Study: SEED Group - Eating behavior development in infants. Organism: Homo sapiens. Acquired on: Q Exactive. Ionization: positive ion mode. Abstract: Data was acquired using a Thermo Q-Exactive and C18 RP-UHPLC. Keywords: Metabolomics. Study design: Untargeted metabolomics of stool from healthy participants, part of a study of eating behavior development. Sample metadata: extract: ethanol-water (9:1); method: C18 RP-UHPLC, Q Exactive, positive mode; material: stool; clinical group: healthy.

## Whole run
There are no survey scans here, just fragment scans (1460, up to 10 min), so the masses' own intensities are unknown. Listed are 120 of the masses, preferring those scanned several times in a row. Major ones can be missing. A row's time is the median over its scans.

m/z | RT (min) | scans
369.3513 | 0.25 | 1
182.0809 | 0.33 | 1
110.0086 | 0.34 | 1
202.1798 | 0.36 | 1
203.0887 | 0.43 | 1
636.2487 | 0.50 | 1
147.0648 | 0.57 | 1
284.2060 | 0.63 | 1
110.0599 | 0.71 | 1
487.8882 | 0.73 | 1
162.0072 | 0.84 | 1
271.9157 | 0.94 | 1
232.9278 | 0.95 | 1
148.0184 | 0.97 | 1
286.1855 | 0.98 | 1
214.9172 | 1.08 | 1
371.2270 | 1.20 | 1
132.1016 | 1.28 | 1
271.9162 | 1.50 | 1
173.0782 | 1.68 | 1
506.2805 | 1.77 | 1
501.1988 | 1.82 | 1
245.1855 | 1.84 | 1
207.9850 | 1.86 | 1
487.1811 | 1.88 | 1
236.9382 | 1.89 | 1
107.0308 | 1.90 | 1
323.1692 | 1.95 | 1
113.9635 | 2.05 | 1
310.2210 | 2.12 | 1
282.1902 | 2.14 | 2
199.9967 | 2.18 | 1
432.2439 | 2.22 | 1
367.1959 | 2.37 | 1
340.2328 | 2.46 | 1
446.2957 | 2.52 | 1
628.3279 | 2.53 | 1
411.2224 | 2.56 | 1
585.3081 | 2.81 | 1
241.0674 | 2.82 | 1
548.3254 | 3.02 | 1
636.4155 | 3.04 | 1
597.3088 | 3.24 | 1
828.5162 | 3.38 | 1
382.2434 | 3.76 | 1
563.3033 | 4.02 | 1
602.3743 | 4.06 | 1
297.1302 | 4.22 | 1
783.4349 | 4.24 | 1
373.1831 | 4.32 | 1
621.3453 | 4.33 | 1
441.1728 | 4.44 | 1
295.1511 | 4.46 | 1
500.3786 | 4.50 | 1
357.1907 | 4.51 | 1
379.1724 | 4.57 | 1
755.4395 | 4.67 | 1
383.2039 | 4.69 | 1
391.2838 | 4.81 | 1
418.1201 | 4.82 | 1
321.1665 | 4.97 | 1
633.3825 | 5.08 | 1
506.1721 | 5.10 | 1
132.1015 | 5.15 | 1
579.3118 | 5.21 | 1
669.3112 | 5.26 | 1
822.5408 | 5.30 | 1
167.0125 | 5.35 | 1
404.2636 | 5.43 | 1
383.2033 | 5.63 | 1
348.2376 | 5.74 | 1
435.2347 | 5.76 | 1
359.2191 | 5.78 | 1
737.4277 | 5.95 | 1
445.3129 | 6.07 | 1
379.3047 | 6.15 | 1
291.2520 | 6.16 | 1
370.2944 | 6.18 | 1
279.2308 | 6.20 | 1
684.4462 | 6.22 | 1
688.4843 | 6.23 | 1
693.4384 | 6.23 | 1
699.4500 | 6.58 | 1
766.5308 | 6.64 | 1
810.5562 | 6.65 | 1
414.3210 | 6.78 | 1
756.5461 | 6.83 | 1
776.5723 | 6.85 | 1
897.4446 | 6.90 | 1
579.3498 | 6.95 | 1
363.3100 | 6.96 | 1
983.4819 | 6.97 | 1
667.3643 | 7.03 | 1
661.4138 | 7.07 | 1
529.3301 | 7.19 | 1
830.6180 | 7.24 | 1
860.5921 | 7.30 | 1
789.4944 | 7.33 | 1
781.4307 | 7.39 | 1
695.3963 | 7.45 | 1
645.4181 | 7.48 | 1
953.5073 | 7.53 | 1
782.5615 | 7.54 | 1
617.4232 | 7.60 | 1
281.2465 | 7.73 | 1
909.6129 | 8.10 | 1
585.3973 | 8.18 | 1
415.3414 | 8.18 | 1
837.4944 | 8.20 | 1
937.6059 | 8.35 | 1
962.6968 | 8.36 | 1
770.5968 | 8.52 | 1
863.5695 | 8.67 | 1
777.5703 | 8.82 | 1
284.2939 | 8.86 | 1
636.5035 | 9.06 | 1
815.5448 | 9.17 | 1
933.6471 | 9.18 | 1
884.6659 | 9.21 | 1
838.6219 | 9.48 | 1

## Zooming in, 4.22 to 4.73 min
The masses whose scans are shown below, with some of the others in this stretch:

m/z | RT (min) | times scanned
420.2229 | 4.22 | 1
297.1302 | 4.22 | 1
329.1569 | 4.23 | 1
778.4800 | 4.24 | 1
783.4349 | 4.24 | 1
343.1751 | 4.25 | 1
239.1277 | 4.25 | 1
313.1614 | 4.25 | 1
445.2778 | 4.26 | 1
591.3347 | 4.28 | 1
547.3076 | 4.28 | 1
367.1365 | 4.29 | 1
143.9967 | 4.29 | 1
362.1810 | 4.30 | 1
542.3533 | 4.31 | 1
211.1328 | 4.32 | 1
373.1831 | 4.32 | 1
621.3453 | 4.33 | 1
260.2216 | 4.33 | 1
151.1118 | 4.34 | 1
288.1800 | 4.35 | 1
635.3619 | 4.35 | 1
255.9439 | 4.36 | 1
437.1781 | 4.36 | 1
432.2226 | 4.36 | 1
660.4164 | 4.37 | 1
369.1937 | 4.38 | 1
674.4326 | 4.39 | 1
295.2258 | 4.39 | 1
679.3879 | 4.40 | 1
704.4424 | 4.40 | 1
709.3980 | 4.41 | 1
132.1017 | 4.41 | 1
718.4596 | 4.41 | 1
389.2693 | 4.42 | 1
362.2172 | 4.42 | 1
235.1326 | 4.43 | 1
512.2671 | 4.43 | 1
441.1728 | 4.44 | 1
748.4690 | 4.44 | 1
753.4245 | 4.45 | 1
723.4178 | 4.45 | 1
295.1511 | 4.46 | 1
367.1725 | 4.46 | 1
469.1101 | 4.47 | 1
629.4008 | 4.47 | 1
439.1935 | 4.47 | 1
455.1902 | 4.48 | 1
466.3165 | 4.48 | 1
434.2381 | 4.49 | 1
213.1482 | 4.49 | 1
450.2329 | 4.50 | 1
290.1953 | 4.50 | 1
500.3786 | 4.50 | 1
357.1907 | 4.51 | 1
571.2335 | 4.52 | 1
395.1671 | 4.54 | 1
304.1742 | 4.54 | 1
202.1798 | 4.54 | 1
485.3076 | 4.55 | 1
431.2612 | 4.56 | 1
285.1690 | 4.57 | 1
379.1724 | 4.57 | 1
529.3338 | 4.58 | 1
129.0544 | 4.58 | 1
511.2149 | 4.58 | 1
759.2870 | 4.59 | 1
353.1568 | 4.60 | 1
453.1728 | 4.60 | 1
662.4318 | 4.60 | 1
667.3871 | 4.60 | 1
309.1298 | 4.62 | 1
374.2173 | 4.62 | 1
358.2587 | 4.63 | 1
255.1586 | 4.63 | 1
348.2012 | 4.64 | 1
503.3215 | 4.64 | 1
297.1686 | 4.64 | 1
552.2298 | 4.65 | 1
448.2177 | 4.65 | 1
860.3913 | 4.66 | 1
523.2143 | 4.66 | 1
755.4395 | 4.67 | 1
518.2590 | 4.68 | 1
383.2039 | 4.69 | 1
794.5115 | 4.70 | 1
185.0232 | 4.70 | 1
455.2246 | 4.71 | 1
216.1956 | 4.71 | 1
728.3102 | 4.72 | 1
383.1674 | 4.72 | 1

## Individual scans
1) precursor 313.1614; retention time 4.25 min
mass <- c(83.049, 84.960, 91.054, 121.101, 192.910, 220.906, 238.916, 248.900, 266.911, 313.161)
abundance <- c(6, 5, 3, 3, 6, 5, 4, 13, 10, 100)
Best ion formula, uncertain: C14H26NaO6+. The call may need more than this one scan.

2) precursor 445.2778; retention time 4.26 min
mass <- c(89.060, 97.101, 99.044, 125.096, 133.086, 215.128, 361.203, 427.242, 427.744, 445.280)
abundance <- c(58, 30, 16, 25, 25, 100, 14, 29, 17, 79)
Small ions: 125.096 C8H13O+, 99.044 C5H7O2+, 97.101 C7H13+, 89.060 C4H9O2+. Often a marker: 89.060 (polyethylene glycol unit); isomers are possible.

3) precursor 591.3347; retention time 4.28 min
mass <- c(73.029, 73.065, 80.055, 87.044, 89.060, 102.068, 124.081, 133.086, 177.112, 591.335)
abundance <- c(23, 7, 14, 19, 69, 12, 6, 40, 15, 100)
Best ion formula, uncertain: C27H52NaO12+. This ion alone may not settle the call.
Peaks:
  m/z 73.029 C3H5O2+
  m/z 73.065 C4H9O+
  m/z 87.044 C4H7O2+
  m/z 89.060 C4H9O2+
  m/z 177.112 C8H17O4+
  m/z 591.335 precursor

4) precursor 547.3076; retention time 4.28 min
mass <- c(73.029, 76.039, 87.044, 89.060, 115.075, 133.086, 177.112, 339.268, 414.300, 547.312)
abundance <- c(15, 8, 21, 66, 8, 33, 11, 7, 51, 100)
Small ions: 115.075 C6H11O2+, 89.060 C4H9O2+, 87.044 C4H7O2+, 76.039 C2H6NO2+, 73.029 C3H5O2+. Often a marker: 89.060 (polyethylene glycol unit); isomers are possible.

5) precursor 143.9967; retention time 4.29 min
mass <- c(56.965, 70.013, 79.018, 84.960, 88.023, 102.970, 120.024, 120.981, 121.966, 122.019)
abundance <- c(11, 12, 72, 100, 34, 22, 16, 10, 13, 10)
Reads as inorganic or metal-containing ion. A better scan would help confirm this.

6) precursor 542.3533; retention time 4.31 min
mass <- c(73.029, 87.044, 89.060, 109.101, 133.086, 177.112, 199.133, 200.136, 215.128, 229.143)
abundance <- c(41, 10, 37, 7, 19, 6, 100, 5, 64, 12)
Best ion formula, uncertain: C25H52NO11+.
Peaks:
  m/z 73.029 C3H5O2+
  m/z 87.044 C4H7O2+
  m/z 89.060 C4H9O2+
  m/z 109.101 C8H13+
  m/z 177.112 C8H17O4+
  m/z 199.133 C11H19O3+
  m/z 215.128 C11H19O4+
  m/z 229.143 C12H21O4+

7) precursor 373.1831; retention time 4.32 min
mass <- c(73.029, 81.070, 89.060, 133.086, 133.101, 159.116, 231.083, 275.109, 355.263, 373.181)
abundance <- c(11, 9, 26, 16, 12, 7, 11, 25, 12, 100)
Formula candidates: C16H30NaO8+, score 0.16. Small ions: 89.060 C4H9O2+, 81.070 C6H9+, 73.029 C3H5O2+. Often a marker: 89.060 (polyethylene glycol unit); isomers are possible.

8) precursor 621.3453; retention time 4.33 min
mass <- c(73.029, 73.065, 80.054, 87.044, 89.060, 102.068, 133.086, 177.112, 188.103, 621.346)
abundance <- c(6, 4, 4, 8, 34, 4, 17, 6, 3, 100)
Best ion formula, uncertain: C28H54NaO13+. This ion alone may not settle the call.
Peaks:
  m/z 73.029 C3H5O2+
  m/z 73.065 C4H9O+
  m/z 87.044 C4H7O2+
  m/z 89.060 C4H9O2+
  m/z 177.112 C8H17O4+
  m/z 621.346 precursor

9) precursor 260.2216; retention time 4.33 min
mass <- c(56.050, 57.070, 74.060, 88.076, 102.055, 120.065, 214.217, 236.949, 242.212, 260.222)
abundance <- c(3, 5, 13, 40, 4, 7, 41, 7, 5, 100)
C14H30NO3+; most likely C14H29NO3 as [M+H]+. No structure assigned. Likely class: Carboxylic acids and derivatives.
Structure candidates for C14H29NO3 [M+H]+, most likely first:
  CCCCCCCCCCN(CCO)CC(=O)O (in silico) (0.07)
  CCCCCCCCCCNC(C(=O)O)C(C)O (0.04)
  not listed (0.89)
Peaks:
  m/z 56.050 C3H6N+
  m/z 57.070 C4H9+
  m/z 74.060 C3H8NO+ loss of C11H22O2
  m/z 88.076 C4H10NO+ loss of C10H20O2
  m/z 102.055 C4H8NO2+ loss of C10H22O
  m/z 120.065 C4H10NO3+ loss of C10H20
  m/z 214.217 C13H28NO+ loss of CH2O2
  m/z 242.212 C14H28NO2+ loss of H2O
  m/z 260.222 precursor

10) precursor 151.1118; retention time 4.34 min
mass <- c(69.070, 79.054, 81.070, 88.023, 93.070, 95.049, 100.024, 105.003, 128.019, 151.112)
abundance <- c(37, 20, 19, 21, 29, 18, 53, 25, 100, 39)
The ion is C10H15O+. Much of the strong signal is not assigned to this ion.

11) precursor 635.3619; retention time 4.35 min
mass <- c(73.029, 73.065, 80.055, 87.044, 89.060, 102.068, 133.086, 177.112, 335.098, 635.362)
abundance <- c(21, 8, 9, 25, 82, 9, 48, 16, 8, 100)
Small ions: 89.060 C4H9O2+, 87.044 C4H7O2+, 73.065 C4H9O+, 73.029 C3H5O2+. Often a marker: 89.060 (polyethylene glycol unit); isomers are possible.

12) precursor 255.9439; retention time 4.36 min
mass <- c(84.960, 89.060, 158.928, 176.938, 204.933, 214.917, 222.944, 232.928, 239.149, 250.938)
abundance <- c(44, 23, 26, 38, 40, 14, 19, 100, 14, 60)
Reads as inorganic or metal-containing ion.

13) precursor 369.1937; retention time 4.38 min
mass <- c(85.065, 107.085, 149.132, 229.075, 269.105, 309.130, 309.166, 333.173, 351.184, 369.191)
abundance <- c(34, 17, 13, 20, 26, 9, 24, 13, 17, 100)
Mass differences fit H2O to 351.184, 2 H2O to 333.173. Small ions: 149.132 C11H17+, 107.085 C8H11+, 85.065 C5H9O+.

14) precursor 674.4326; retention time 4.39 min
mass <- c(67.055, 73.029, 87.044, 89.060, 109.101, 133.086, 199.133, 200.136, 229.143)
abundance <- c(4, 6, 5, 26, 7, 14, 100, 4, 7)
C31H64NO14+; most likely C31H60O14 as [M+NH4]+. No structure assigned.
Peaks:
  m/z 67.055 C5H7+
  m/z 73.029 C3H5O2+
  m/z 87.044 C4H7O2+
  m/z 89.060 C4H9O2+
  m/z 109.101 C8H13+
  m/z 199.133 C11H19O3+
  m/z 229.143 C12H21O4+

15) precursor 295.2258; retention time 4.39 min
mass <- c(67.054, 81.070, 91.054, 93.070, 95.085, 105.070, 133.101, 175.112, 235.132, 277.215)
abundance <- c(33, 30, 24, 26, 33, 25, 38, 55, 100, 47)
The ion is C18H31O3+.
Peaks:
  m/z 67.054 C5H7+
  m/z 81.070 C6H9+
  m/z 91.054 C7H7+
  m/z 93.070 C7H9+
  m/z 95.085 C7H11+
  m/z 105.070 C8H9+ loss of C10H22O3
  m/z 277.215 C18H29O2+ loss of H2O

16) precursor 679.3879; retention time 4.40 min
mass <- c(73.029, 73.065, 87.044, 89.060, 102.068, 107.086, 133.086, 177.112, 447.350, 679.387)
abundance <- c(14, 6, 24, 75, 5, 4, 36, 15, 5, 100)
Elutes with scan 14, and together they fit one molecule, C31H60O14, as [M+NH4]+ there and [M+Na]+ here. That would make the ion C31H60NaO14+.
Peaks:
  m/z 73.029 C3H5O2+
  m/z 73.065 C4H9O+
  m/z 87.044 C4H7O2+
  m/z 89.060 C4H9O2+
  m/z 107.086 C8H11+
  m/z 177.112 C8H17O4+
  m/z 679.387 precursor

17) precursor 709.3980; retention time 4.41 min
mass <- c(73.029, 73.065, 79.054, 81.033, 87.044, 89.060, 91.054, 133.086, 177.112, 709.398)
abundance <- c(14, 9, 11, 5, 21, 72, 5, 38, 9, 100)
C32H62NaO15+; most likely C32H62O15 as [M+Na]+. No structure assigned. A better scan would help confirm this.
Structure candidates for C32H62O15 [M+Na]+, most likely first:
  CCCCCCCC(=O)OCCOCCOCCOCCOCCOCCOCCOCCOCCOCCOCCOCC(=O)O (0.15)
  CCCCC(CC)C(=O)OCCOCCOCCOCCOCCOCCOCCOCCOCCOCCOCCOCC(=O)O (0.11)
  not listed (0.74)
Peaks:
  m/z 73.029 C3H5O2+
  m/z 73.065 C4H9O+
  m/z 79.054 C6H7+
  m/z 81.033 C5H5O+
  m/z 87.044 C4H7O2+
  m/z 89.060 C4H9O2+
  m/z 91.054 C7H7+
  m/z 177.112 C8H17O4+
  m/z 709.398 precursor

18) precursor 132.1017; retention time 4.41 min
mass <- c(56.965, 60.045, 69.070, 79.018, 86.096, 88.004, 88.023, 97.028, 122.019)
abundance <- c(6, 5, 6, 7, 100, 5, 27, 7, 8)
Tentatively Leucine, CC(C)CC(N)C(=O)O or a related isomer (C6H13NO2, [M+H]+). Likely class: Carboxylic acids and derivatives.
Peaks:
  m/z 60.045 C2H6NO+ loss of C4H8O
  m/z 69.070 C5H9+ loss of CH5NO2
  m/z 86.096 C5H12N+ loss of CH2O2

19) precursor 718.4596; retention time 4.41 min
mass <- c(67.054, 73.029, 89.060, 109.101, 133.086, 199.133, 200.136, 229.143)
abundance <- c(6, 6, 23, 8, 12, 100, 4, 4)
C33H68NO15+; most likely C33H64O15 as [M+NH4]+. No structure assigned.
Peaks:
  m/z 67.054 C5H7+
  m/z 73.029 C3H5O2+
  m/z 89.060 C4H9O2+
  m/z 109.101 C8H13+
  m/z 199.133 C11H19O3+
  m/z 229.143 C12H21O4+

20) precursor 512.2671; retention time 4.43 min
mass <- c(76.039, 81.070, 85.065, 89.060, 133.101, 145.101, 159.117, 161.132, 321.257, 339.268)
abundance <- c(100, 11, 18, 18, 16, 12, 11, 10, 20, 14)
C26H42NO7S+; most likely C26H41NO7S as [M+H]+. No structure assigned. Likely class: Steroids and steroid derivatives.
Structure candidates, most likely first:
  CC(CCC(=O)NCC(=O)O)C1CCC2C3CC=C4CC(OS(=O)(=O)O)CCC4(C)C3CCC12C as [M+H]+ (0.27)
  CC(CCC(=O)NCC(=O)O)C1CCC2C3C(O)CC4CC(OS(=O)(=O)O)CCC4(C)C3CCC12C as [M+H-H2O]+ (0.05)
  not listed (0.68)
Peaks:
  m/z 76.039 C2H6NO2+
  m/z 81.070 C6H9+
  m/z 85.065 C5H9O+
  m/z 145.101 C11H13+
  m/z 159.117 C12H15+
  m/z 161.132 C12H17+
  m/z 321.257 C24H33+
  m/z 339.268 C24H35O+ loss of C2H7NO6S

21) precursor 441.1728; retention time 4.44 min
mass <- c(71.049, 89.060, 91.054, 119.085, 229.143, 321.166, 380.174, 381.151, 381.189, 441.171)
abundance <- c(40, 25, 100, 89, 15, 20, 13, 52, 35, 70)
Formula candidates: C19H30NaO10+, score 0.47; C25H29O5S+, score 0.34. Mass differences fit C2H4O2 to 381.151. Small ions: 119.085 C9H11+, 91.054 C7H7+, 89.060 C4H9O2+, 71.049 C4H7O+. Often a marker: 91.054 (benzyl or tropylium), 89.060 (polyethylene glycol unit); isomers are possible.

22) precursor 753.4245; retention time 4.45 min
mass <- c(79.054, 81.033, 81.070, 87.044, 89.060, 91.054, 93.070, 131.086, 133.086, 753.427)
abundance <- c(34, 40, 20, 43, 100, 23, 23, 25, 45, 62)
C34H66NaO16+; most likely C34H66O16 as [M+Na]+. No structure assigned. This ion alone may not settle the call.
Peaks:
  m/z 79.054 C6H7+
  m/z 81.033 C5H5O+
  m/z 81.070 C6H9+
  m/z 87.044 C4H7O2+
  m/z 89.060 C4H9O2+
  m/z 91.054 C7H7+
  m/z 93.070 C7H9+
  m/z 131.086 C10H11+
  m/z 753.427 precursor

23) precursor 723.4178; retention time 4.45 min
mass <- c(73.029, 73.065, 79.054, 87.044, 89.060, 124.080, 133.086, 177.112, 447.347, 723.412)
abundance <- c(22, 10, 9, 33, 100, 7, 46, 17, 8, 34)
Elutes with scan 19, and together they fit one molecule, C33H64O15, as [M+NH4]+ there and [M+Na]+ here. From this scan alone: Formula candidates: C35H63O15+, score 0.23. Small ions: 89.060 C4H9O2+, 87.044 C4H7O2+, 79.054 C6H7+, 73.065 C4H9O+, 73.029 C3H5O2+. Often a marker: 89.060 (polyethylene glycol unit); isomers are possible.

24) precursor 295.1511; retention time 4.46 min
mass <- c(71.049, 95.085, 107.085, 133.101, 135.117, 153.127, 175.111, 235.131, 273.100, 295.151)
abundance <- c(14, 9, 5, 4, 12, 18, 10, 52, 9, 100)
C14H24NaO5+; most likely C14H24O5 as [M+Na]+. No structure assigned. A better scan would help confirm this.
Peaks:
  m/z 71.049 C4H7O+
  m/z 95.085 C7H11+
  m/z 107.085 C8H11+ loss of C6H13NaO5
  m/z 135.117 C10H15+ loss of C4H9NaO5
  m/z 153.127 C10H17O+ loss of C4H7NaO4
  m/z 175.111 C12H15O+
  m/z 235.131 C12H20NaO3+ loss of C2H4O2
  m/z 295.151 precursor

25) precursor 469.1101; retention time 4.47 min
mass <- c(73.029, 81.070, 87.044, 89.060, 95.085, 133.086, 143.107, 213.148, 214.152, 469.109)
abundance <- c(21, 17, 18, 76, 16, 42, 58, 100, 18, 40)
Formula candidates: C17H26O13P+, score 0.46; C24H21O10+, score 0.19; C22H22NaO10+, score 0.19. Small ions: 143.107 C8H15O2+, 95.085 C7H11+, 89.060 C4H9O2+, 87.044 C4H7O2+, 81.070 C6H9+, 73.029 C3H5O2+. Often a marker: 89.060 (polyethylene glycol unit); isomers are possible.

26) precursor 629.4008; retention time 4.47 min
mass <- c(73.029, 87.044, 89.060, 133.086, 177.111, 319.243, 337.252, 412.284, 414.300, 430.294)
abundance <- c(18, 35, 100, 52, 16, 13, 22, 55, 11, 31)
Best ion formula, uncertain: C32H57N2O10+. This ion alone may not settle the call.
Peaks:
  m/z 73.029 C3H5O2+
  m/z 87.044 C4H7O2+
  m/z 89.060 C4H9O2+
  m/z 177.111 C8H17O4+
  m/z 319.243 C24H31+
  m/z 337.252 C24H33O+

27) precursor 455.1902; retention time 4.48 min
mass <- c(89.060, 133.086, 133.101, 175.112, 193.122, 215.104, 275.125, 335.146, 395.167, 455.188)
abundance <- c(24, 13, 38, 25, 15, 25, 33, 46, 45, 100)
C20H32NaO10+; most likely C20H32O10 as [M+Na]+. No structure assigned.
Structure candidates for C20H32O10 [M+Na]+, most likely first:
  5,6,7,8-tetraacetyloxydodecanoic acid, CCCCC(OC(C)=O)C(OC(C)=O)C(OC(C)=O)C(CCCC(=O)O)OC(C)=O (0.20)
  not listed (0.80)
Peaks:
  m/z 89.060 C4H9O2+
  m/z 175.112 C12H15O+
  m/z 193.122 C12H17O2+
  m/z 215.104 C12H16NaO2+
  m/z 275.125 C14H20NaO4+ loss of C6H12O6
  m/z 335.146 C16H24NaO6+ loss of C4H8O4
  m/z 395.167 C18H28NaO8+ loss of C2H4O2
  m/z 455.188 precursor

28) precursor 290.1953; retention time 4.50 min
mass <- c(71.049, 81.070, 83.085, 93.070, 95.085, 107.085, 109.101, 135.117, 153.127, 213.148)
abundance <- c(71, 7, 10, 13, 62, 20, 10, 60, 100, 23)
Comes out with scan 24, and the two masses fit one molecule, C14H24O5, as [M+Na]+ there and [M+NH4]+ here. So this ion is probably C14H28NO5+.
Peaks:
  m/z 71.049 C4H7O+
  m/z 81.070 C6H9+
  m/z 83.085 C6H11+
  m/z 93.070 C7H9+
  m/z 95.085 C7H11+ loss of C7H17NO5
  m/z 107.085 C8H11+
  m/z 109.101 C8H13+ loss of C6H15NO5
  m/z 135.117 C10H15+
  m/z 153.127 C10H17O+ loss of C4H11NO4
  m/z 213.148 C12H21O3+ loss of C2H7NO2

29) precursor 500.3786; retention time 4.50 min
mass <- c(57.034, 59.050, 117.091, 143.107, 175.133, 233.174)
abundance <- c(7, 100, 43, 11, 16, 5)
Likely PPG (8), CC(O)COC(C)COC(C)COC(C)COC(C)COC(C)COC(C)COC(C)CO (C24H50O9, [M+NH4]+). Likely class: Organooxygen compounds.
Structure candidates for C24H50O9 [M+NH4]+, most likely first:
  PPG (8), CC(O)COC(C)COC(C)COC(C)COC(C)COC(C)COC(C)COC(C)CO (0.72)
  CC(O)COC(C)COC(C)COC(C)COCC(C)OCC(C)OCC(C)OCC(C)O (0.06)
  not listed (0.22)
Peaks:
  m/z 57.034 C3H5O+
  m/z 59.050 C3H7O+
  m/z 117.091 C6H13O2+
  m/z 143.107 C8H15O2+
  m/z 175.133 C9H19O3+
  m/z 233.174 C12H25O4+

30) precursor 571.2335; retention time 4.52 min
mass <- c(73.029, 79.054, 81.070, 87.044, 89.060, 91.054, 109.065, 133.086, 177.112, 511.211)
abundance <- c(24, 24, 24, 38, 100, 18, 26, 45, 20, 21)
Formula candidates: C22H39N2O15+, score 0.62; C34H35O8+, score 0.12. If right, neutral C22H38N2O15, [M+H]+. Under C22H39N2O15+: fragment formulas: 511.211 C20H35N2O13+, 177.112 C8H17O4+, 109.065 C7H9O+, 91.054 C7H7+, 89.060 C4H9O2+, 87.044 C4H7O2+, 81.070 C6H9+, 79.054 C6H7+, 73.029 C3H5O2+.

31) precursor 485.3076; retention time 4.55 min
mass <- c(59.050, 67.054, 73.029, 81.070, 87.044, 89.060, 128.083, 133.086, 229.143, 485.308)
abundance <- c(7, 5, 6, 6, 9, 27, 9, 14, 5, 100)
Formula candidates: C26H45O8+, score 0.20. Small ions: 89.060 C4H9O2+, 87.044 C4H7O2+, 81.070 C6H9+, 73.029 C3H5O2+, 67.054 C5H7+, 59.050 C3H7O+. Often a marker: 89.060 (polyethylene glycol unit); isomers are possible.

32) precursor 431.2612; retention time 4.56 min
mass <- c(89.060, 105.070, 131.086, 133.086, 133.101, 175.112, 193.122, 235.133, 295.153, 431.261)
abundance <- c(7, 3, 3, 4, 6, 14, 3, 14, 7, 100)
Small ions: 131.086 C10H11+, 105.070 C8H9+, 89.060 C4H9O2+. Often a marker: 89.060 (polyethylene glycol unit); isomers are possible.

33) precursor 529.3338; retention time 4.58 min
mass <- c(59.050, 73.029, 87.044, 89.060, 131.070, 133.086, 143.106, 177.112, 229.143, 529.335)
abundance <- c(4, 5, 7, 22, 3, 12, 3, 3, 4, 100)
Formula candidates: C28H49O9+, score 0.10. Small ions: 131.070 C6H11O3+, 89.060 C4H9O2+, 87.044 C4H7O2+, 73.029 C3H5O2+, 59.050 C3H7O+. Often a marker: 89.060 (polyethylene glycol unit); isomers are possible.

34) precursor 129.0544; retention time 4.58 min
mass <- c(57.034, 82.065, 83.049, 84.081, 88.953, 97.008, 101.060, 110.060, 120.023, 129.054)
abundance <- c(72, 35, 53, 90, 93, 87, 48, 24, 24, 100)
Mass differences fit CO to 101.060, CH2O2 to 83.049. Small ions: 101.060 C5H9O2+, 83.049 C5H7O+, 57.034 C3H5O+.

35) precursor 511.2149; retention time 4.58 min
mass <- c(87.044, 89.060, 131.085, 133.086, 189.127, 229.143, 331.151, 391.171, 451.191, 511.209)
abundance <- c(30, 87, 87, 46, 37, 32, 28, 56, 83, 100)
Mass differences fit C6H12O6 to 331.151. Small ions: 131.085 C10H11+, 89.060 C4H9O2+, 87.044 C4H7O2+. Often a marker: 89.060 (polyethylene glycol unit); isomers are possible.

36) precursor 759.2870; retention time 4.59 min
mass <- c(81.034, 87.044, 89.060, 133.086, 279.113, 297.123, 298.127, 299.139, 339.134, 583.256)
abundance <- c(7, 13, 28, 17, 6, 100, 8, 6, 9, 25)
C39H43N4O12+; most likely C39H42N4O12 as [M+H]+. No structure assigned. Likely class: Tetrapyrroles and derivatives. A better scan would help confirm this.
Peaks:
  m/z 81.034 C5H5O+
  m/z 87.044 C4H7O2+
  m/z 89.060 C4H9O2+
  m/z 279.113 C17H15N2O2+
  m/z 297.123 C17H17N2O3+
  m/z 299.139 C17H19N2O3+
  m/z 339.134 C19H19N2O4+
  m/z 583.256 C33H35N4O6+ loss of C6H8O6

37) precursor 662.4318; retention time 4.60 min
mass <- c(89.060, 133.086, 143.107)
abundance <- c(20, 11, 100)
Likely CCCCCC(=O)OCCOCCOCCOCCOCCOCCOCCOCCOCCOCCOCCOCCO (C30H60O14, [M+NH4]+). Likely class: Fatty Acyls.
Structure candidates for C30H60O14 [M+NH4]+, most likely first:
  CCCCCC(=O)OCCOCCOCCOCCOCCOCCOCCOCCOCCOCCOCCOCCO (0.74)
  not listed (0.26)
Peaks:
  m/z 89.060 C4H9O2+ (piece *CCOCCO)
  m/z 143.107 C8H15O2+ (piece *CCOC(=O)CCCCC)

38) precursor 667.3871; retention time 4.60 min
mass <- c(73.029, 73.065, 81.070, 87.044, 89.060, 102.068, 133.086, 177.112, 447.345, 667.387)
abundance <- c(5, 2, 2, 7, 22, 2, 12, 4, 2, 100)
Comes out with scan 37, and the two masses fit one molecule, C30H60O14, as [M+NH4]+ there and [M+Na]+ here. Tentatively CCCCCC(=O)OCCOCCOCCOCCOCCOCCOCCOCCOCCOCCOCCOCCO (C30H60O14, [M+Na]+). Likely class: Fatty Acyls. This ion alone may not settle the call.
Peaks:
  m/z 73.029 C3H5O2+
  m/z 73.065 C4H9O+
  m/z 81.070 C6H9+
  m/z 87.044 C4H7O2+
  m/z 89.060 C4H9O2+
  m/z 177.112 C8H17O4+
  m/z 447.345 C28H47O4+
  m/z 667.387 precursor

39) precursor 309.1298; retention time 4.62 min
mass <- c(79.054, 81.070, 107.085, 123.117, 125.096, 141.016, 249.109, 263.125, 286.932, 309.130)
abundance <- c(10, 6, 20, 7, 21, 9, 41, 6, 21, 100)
Best ion formula, uncertain: C14H22NaO6+.
Peaks:
  m/z 79.054 C6H7+
  m/z 81.070 C6H9+
  m/z 107.085 C8H11+
  m/z 123.117 C9H15+ loss of C5H7NaO6
  m/z 125.096 C8H13O+ loss of C6H9NaO5
  m/z 141.016 C4H6NaO4+ loss of C10H16O2
  m/z 249.109 C12H18NaO4+ loss of C2H4O2
  m/z 263.125 C13H20NaO4+ loss of CH2O2
  m/z 309.130 precursor

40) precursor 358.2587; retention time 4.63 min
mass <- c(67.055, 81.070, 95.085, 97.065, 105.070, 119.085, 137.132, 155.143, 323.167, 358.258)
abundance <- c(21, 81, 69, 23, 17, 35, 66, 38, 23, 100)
C19H36NO5+; most likely C19H35NO5 as [M+H]+. No structure assigned.
Structure candidates for C19H35NO5 [M+H]+, most likely first:
  CCCCCCC=CCC(O)CC(=O)OC(CCC(=O)[O-])[N+](C)(C)C (in silico) (0.08)
  not listed (0.92)
Peaks:
  m/z 67.055 C5H7+
  m/z 81.070 C6H9+
  m/z 95.085 C7H11+
  m/z 97.065 C6H9O+
  m/z 105.070 C8H9+
  m/z 119.085 C9H11+
  m/z 137.132 C10H17+
  m/z 155.143 C10H19O+
  m/z 358.258 precursor

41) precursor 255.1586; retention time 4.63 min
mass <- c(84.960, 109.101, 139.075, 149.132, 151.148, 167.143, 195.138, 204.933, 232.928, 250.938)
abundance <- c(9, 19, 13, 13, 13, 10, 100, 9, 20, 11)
C14H23O4+; most likely C14H22O4 as [M+H]+. No structure assigned.
Peaks:
  m/z 109.101 C8H13+ loss of C6H10O4
  m/z 139.075 C8H11O2+ loss of C6H12O2
  m/z 149.132 C11H17+ loss of C3H6O4
  m/z 151.148 C11H19+ loss of C3H4O4
  m/z 167.143 C11H19O+ loss of C3H4O3
  m/z 195.138 C12H19O2+ loss of C2H4O2

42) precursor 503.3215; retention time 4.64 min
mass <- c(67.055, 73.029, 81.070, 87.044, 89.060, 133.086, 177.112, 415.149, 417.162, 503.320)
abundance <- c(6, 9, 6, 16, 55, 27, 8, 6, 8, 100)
Formula candidates: C26H47O9+, score 0.57. If right, neutral C26H46O9, [M+H]+. Under C26H47O9+: fragments: 177.112 C8H17O4+, 89.060 C4H9O2+, 87.044 C4H7O2+, 81.070 C6H9+, 73.029 C3H5O2+, 67.055 C5H7+.

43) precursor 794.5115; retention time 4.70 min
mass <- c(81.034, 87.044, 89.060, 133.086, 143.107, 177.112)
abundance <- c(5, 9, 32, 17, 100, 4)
C36H76NO17+; most likely C36H72O17 as [M+NH4]+. No structure assigned.
Structure candidates for C36H72O17 [M+NH4]+, most likely first:
  CCCCCC(=O)OCCOCCOCCOCCOCCOCCOCCOCCOCCOCCOCCOCCOCCOCCOCCO (in silico) (0.15)
  CCC(C)(C)C(=O)OCCOCCOCCOCCOCCOCCOCCOCCOCCOCCOCCOCCOCCOCCOCCO (0.07)
  not listed (0.78)
Peaks:
  m/z 81.034 C5H5O+
  m/z 87.044 C4H7O2+
  m/z 89.060 C4H9O2+
  m/z 143.107 C8H15O2+
  m/z 177.112 C8H17O4+

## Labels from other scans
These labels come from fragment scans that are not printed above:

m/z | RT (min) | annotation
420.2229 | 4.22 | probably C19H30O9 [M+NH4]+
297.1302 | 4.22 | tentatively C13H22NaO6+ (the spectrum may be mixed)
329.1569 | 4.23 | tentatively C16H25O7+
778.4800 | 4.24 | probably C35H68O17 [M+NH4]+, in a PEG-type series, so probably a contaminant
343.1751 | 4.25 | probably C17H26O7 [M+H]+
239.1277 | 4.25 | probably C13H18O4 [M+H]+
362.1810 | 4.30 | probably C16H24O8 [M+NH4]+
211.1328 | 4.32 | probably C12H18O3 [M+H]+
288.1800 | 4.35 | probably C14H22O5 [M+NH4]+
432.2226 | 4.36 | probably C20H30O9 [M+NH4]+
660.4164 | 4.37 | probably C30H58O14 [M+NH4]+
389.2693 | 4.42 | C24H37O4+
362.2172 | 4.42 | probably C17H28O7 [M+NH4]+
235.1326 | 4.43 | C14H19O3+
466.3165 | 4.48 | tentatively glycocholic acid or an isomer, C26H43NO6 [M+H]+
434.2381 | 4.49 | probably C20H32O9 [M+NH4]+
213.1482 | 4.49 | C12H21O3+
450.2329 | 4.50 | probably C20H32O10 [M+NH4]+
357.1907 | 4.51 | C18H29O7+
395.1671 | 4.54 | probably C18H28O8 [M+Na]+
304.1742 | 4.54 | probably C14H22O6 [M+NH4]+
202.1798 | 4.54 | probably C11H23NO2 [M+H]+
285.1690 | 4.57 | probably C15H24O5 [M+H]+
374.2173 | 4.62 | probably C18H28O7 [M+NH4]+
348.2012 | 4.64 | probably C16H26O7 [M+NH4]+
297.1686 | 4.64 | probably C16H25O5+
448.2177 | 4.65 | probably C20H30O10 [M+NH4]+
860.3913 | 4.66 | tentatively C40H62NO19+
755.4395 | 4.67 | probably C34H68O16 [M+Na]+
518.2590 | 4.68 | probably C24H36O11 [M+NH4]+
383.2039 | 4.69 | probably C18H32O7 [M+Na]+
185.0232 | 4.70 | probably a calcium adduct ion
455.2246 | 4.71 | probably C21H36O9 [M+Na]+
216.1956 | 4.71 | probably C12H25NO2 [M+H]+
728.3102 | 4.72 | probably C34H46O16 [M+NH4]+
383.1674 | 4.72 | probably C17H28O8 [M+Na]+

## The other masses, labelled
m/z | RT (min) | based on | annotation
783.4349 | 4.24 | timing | probably [M+Na]+ of the molecule that gives 778.4800 (C35H68O17), in a PEG-type series, so probably a contaminant
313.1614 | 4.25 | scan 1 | tentatively C14H26NaO6+
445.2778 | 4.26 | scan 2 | no label
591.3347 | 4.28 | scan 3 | tentatively C27H52NaO12+
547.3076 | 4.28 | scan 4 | no label
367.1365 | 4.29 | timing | probably [M+Na]+ of the molecule that gives 362.1810 (C16H24O8)
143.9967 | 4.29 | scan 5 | probably an inorganic or metal-containing ion
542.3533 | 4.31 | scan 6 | tentatively C25H52NO11+
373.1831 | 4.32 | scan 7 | no label
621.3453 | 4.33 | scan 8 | tentatively C28H54NaO13+
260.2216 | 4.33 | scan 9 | probably C14H29NO3 [M+H]+
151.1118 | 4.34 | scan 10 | probably C10H15O+ (the spectrum may be mixed)
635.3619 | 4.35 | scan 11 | no label
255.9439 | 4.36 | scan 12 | probably an inorganic or metal-containing ion
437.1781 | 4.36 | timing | probably [M+Na]+ of the molecule that gives 432.2226 (C20H30O9)
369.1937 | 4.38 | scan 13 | no label
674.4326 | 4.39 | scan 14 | probably C31H60O14 [M+NH4]+
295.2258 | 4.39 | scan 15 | C18H31O3+
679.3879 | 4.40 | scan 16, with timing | probably [M+Na]+ of the molecule that gives 674.4326 (C31H60O14)
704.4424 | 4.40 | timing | probably [M+NH4]+ of the molecule that gives 709.3980 (C32H62O15)
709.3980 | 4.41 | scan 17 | probably C32H62O15 [M+Na]+
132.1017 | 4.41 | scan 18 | tentatively Leucine or an isomer, C6H13NO2 [M+H]+
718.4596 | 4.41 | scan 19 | probably C33H64O15 [M+NH4]+
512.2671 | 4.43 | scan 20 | probably C26H41NO7S [M+H]+
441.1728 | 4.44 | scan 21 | no label
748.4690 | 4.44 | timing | probably [M+NH4]+ of the molecule that gives 753.4245 (C34H66O16)
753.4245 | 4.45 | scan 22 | probably C34H66O16 [M+Na]+
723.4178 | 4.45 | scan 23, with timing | probably [M+Na]+ of the molecule that gives 718.4596 (C33H64O15)
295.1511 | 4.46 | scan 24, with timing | probably [M+Na]+ of the molecule that gives 290.1953 (C14H24O5)
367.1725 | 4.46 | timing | probably [M+Na]+ of the molecule that gives 362.2172 (C17H28O7)
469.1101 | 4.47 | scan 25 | no label
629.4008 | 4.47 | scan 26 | tentatively C32H57N2O10+
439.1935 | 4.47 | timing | probably [M+Na]+ of the molecule that gives 434.2381 (C20H32O9)
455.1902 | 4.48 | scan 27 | probably C20H32O10 [M+Na]+
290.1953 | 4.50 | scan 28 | probably C14H24O5 [M+NH4]+
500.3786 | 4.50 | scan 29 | likely PPG (8), C24H50O9 [M+NH4]+, usually a lab contaminant
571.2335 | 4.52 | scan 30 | no label
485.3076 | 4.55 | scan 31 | no label
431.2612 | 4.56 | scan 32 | no label
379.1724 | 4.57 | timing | probably [M+Na]+ of the molecule that gives 374.2173 (C18H28O7)
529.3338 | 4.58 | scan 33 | no label
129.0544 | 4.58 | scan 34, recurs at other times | no label (perhaps background, or a peak's tail)
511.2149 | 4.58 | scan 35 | no label
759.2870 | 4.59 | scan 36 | probably C39H42N4O12 [M+H]+
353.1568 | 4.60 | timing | probably [M+Na]+ of the molecule that gives 348.2012 (C16H26O7)
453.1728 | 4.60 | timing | probably [M+Na]+ of the molecule that gives 448.2177 (C20H30O10)
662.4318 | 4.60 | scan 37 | likely CCCCCC(=O)OCCOCCOCCOCCOCCOCCOCCOCCOCCOCCOCCOCCO, C30H60O14 [M+NH4]+, usually a lab contaminant
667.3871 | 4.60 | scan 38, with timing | probably [M+Na]+ of the molecule that gives 662.4318 (C30H60O14), usually a lab contaminant
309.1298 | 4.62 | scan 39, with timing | probably [M+Na]+ of the molecule that gives 304.1742 (C14H22O6)
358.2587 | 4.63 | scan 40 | probably C19H35NO5 [M+H]+
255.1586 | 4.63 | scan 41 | probably C14H22O4 [M+H]+
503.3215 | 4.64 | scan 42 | no label
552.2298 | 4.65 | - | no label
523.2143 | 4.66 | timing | probably [M+Na]+ of the molecule that gives 518.2590 (C24H36O11)
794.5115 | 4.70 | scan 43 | probably C36H72O17 [M+NH4]+

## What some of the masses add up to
- At 4.24 min, 2 masses probably come from one molecule, C35H68O17, in a PEG-type series, so probably a contaminant: 778.4800 [M+NH4]+ and 783.4349 [M+Na]+.
- At 4.30 min, 2 masses probably come from one molecule, C16H24O8: 362.1810 [M+NH4]+ and 367.1365 [M+Na]+.
- At 4.36 min, 2 masses probably come from one molecule, C20H30O9: 432.2226 [M+NH4]+ and 437.1781 [M+Na]+.
- At 4.39 min, 2 masses probably come from one molecule, C31H60O14: 674.4326 [M+NH4]+ and 679.3879 [M+Na]+.
- At 4.41 min, 2 masses probably come from one molecule, C32H62O15: 709.3980 [M+Na]+ and 704.4424 [M+NH4]+.
- At 4.41 min, 2 masses probably come from one molecule, C33H64O15: 718.4596 [M+NH4]+ and 723.4178 [M+Na]+.
- At 4.42 min, 2 masses probably come from one molecule, C17H28O7: 362.2172 [M+NH4]+ and 367.1725 [M+Na]+.
- At 4.45 min, 2 masses probably come from one molecule, C34H66O16: 753.4245 [M+Na]+ and 748.4690 [M+NH4]+.
- At 4.49 min, 2 masses probably come from one molecule, C20H32O9: 434.2381 [M+NH4]+ and 439.1935 [M+Na]+.
- At 4.50 min, 2 masses probably come from one molecule, C14H24O5: 290.1953 [M+NH4]+ and 295.1511 [M+Na]+.
- At 4.54 min, 2 masses probably come from one molecule, C14H22O6: 304.1742 [M+NH4]+ and 309.1298 [M+Na]+.
- At 4.60 min, 2 masses probably come from one molecule, likely CCCCCC(=O)OCCOCCOCCOCCOCCOCCOCCOCCOCCOCCOCCOCCO (C30H60O14), usually a lab contaminant: 662.4318 [M+NH4]+ and 667.3871 [M+Na]+.
- At 4.62 min, 2 masses probably come from one molecule, C18H28O7: 374.2173 [M+NH4]+ and 379.1724 [M+Na]+.
- At 4.64 min, 2 masses probably come from one molecule, C16H26O7: 348.2012 [M+NH4]+ and 353.1568 [M+Na]+.
- At 4.65 min, 2 masses probably come from one molecule, C20H30O10: 448.2177 [M+NH4]+ and 453.1728 [M+Na]+.
- At 4.68 min, 2 masses probably come from one molecule, C24H36O11: 518.2590 [M+NH4]+ and 523.2143 [M+Na]+.